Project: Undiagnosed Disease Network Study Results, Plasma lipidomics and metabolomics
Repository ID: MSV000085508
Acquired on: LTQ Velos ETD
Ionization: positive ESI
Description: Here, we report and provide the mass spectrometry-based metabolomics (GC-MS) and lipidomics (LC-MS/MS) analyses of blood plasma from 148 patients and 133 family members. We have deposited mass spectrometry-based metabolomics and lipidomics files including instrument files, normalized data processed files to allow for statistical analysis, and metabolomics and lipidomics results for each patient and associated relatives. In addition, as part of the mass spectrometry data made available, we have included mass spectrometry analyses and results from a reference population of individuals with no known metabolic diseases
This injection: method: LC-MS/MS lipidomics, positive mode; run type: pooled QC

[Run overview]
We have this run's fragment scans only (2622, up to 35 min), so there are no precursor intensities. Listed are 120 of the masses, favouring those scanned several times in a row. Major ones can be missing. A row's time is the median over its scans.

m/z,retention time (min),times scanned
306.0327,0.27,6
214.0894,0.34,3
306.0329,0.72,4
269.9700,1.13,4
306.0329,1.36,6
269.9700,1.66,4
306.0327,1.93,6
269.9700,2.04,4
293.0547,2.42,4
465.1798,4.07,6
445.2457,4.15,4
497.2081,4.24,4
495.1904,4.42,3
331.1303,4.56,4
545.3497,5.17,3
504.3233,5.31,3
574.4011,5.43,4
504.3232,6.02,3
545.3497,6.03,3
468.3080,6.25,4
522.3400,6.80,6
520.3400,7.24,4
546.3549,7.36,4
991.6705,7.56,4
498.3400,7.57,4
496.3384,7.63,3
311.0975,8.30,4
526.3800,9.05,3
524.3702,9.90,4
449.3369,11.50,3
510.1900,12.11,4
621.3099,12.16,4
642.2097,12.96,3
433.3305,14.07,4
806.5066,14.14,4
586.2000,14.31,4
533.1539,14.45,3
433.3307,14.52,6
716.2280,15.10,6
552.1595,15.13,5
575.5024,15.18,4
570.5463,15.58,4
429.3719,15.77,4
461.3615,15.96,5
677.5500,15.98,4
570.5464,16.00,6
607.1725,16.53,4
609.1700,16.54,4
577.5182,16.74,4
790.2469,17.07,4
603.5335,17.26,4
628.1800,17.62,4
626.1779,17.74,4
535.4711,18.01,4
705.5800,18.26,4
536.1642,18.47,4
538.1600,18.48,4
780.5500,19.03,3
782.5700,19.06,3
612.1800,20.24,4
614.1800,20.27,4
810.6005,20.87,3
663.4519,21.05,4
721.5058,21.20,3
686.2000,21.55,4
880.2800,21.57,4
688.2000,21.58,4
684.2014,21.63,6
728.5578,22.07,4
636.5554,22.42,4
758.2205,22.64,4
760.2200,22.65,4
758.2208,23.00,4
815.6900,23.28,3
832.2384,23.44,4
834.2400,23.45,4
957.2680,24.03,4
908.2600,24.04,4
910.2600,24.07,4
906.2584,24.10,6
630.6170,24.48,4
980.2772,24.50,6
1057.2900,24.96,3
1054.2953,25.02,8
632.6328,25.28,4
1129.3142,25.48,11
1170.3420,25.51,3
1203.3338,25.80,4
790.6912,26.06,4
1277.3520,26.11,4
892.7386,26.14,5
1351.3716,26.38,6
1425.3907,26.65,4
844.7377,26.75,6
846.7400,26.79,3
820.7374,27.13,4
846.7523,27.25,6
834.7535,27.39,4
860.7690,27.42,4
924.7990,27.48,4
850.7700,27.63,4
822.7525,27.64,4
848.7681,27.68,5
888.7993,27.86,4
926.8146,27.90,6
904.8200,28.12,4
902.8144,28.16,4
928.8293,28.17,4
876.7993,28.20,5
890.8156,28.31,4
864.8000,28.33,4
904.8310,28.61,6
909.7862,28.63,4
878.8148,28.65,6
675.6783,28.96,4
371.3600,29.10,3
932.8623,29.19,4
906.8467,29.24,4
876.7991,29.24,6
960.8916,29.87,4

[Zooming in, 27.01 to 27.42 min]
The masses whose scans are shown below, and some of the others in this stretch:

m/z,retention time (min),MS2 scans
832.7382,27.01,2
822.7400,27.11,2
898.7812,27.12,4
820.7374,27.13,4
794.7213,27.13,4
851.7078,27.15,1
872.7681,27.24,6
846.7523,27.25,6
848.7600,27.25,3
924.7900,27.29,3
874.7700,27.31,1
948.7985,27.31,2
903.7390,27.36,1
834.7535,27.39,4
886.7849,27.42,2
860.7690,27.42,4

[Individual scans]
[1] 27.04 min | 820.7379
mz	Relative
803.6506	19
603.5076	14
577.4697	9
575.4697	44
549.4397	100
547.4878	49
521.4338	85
Ion formula probably C51H98NO6+. Some main peaks are unassigned, so the spectrum may be mixed.

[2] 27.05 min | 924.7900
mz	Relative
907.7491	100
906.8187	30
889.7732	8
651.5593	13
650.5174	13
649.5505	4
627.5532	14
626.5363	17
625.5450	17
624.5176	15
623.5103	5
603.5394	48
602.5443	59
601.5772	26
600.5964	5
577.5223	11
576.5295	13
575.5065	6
Ion formula probably C59H104NO6+. Estimated probability 0.89. Class: Glycerolipids. What was isolated is the M+2 isotope of that ion.

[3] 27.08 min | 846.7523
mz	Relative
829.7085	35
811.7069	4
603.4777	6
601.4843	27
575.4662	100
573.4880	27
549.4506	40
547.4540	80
Ion formula probably C53H100NO6+.
Fragment ions:
  575.4662 C36H63O5+
  573.4880 C37H65O4+
  549.4506 C34H61O5+

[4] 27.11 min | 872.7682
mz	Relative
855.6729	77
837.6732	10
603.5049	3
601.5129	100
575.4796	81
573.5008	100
Ion formula C55H102NO6+; adduct and structure open. Some main peaks are unassigned, so the spectrum may be mixed.

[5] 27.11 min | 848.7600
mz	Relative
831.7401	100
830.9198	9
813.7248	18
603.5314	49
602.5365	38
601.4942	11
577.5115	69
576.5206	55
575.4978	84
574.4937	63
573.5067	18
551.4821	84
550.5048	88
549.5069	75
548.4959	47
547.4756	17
Ion formula probably C53H100NO6+. What was isolated is the M+2 isotope of that ion.

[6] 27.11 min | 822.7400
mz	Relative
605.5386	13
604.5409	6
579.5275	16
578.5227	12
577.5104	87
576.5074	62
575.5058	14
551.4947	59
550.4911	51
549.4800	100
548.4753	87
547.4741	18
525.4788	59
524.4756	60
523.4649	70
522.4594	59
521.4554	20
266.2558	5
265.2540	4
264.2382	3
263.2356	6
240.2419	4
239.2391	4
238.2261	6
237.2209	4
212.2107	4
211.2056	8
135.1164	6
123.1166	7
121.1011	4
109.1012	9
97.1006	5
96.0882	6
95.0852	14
Ion formula probably C51H98NO6+. What was isolated is the M+2 isotope of that ion.

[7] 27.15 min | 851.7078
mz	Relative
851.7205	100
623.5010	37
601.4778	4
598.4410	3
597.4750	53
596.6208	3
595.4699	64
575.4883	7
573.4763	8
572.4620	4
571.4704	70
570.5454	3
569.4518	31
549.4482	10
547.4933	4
Ion formula probably C53H96NaO6+.
Fragment ions:
  623.5010 C39H68NaO4+
  601.4778 C36H66NaO5+
  595.4699 C37H64NaO4+
  569.4518 C35H62NaO4+
  549.4482 C32H62NaO5+
  547.4933 C32H67O6+

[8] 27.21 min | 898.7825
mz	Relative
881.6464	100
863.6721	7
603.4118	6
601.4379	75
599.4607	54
Ion formula probably C57H104NO6+. Some main peaks are unassigned, so the spectrum may be mixed.

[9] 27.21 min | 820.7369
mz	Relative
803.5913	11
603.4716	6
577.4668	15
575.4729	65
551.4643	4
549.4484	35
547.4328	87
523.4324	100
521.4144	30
Ion formula C51H98NO6+; adduct and structure open. This scan alone may not settle the call. Some main peaks are unassigned, so the spectrum may be mixed.

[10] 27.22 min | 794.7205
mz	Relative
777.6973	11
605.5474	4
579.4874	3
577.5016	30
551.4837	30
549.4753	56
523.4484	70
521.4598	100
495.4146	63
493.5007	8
Ion formula probably C49H96NO6+.

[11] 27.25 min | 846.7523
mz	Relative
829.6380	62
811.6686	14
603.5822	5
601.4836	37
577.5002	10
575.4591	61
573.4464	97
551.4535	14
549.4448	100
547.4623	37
Ion formula C53H100NO6+; adduct and structure open. This scan alone may not settle the call. Some main peaks are unassigned, so the spectrum may be mixed.

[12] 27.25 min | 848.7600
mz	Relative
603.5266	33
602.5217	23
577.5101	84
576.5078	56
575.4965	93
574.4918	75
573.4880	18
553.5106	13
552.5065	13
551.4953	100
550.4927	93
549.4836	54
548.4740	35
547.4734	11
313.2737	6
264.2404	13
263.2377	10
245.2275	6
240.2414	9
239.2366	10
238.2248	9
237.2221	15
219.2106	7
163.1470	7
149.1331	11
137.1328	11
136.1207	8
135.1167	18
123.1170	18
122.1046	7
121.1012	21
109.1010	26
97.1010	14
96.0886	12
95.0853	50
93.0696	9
Ion formula C53H100NO6+; adduct and structure open. What was isolated is the M+2 isotope of that ion.

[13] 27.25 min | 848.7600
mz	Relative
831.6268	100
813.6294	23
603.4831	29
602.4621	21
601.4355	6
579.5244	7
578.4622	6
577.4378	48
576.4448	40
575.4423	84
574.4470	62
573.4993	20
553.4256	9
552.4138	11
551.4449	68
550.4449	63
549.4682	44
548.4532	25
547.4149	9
Ion formula probably C53H100NO6+. What was isolated is the M+2 isotope of that ion.

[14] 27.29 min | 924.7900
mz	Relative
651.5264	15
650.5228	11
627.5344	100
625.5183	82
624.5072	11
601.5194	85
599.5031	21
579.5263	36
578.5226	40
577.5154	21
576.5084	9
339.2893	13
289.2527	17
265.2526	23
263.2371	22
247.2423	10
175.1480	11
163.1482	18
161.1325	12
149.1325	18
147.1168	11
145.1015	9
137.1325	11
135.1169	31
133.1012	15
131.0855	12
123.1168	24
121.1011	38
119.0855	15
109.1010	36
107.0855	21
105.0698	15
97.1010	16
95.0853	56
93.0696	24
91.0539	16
Ion formula probably C59H104NO6+.

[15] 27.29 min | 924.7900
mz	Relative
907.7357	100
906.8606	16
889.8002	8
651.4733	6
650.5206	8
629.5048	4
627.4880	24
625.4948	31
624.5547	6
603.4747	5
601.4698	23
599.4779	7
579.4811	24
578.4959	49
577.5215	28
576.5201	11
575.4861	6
Ion formula C59H104NO6+; adduct and structure open. What was isolated is the M+2 isotope of that ion.

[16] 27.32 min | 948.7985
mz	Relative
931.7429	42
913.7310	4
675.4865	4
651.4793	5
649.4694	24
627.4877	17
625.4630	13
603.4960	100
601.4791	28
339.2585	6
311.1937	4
Ion formula probably C61H106NO6+. Estimated probability 0.80. Class: Glycerolipids.
Fragment ions:
  649.4694 C41H63NO5+•
  627.4877 C39H65NO5+•
  603.4960 C38H67O5+

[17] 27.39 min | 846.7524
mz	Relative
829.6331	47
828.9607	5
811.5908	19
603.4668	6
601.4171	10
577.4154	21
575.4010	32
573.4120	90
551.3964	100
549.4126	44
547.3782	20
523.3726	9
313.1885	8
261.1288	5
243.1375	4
Ion formula C53H100NO6+; adduct and structure open. This scan alone may not settle the call. Some main peaks are unassigned, so the spectrum may be mixed.

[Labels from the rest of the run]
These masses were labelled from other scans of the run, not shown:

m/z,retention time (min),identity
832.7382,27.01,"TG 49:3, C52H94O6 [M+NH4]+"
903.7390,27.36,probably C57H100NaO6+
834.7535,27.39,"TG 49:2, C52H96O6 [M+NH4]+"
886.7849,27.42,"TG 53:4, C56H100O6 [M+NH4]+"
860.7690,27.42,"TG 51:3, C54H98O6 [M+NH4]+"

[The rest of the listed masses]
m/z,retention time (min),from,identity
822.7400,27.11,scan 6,perhaps an isotope peak of C51H98NO6+
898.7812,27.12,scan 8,tentatively C57H104NO6+ (the spectrum may be mixed)
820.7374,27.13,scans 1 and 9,tentatively C51H98NO6+ (the spectrum may be mixed)
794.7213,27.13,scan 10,tentatively C49H96NO6+
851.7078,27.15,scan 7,tentatively C53H96NaO6+
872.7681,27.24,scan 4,probably C55H102NO6+ (the spectrum may be mixed)
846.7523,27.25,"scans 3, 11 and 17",tentatively C53H100NO6+
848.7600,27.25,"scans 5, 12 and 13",perhaps an isotope peak of C53H100NO6+
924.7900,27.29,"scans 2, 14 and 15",perhaps an isotope peak of C59H104NO6+
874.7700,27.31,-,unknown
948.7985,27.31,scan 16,tentatively C61H106NO6+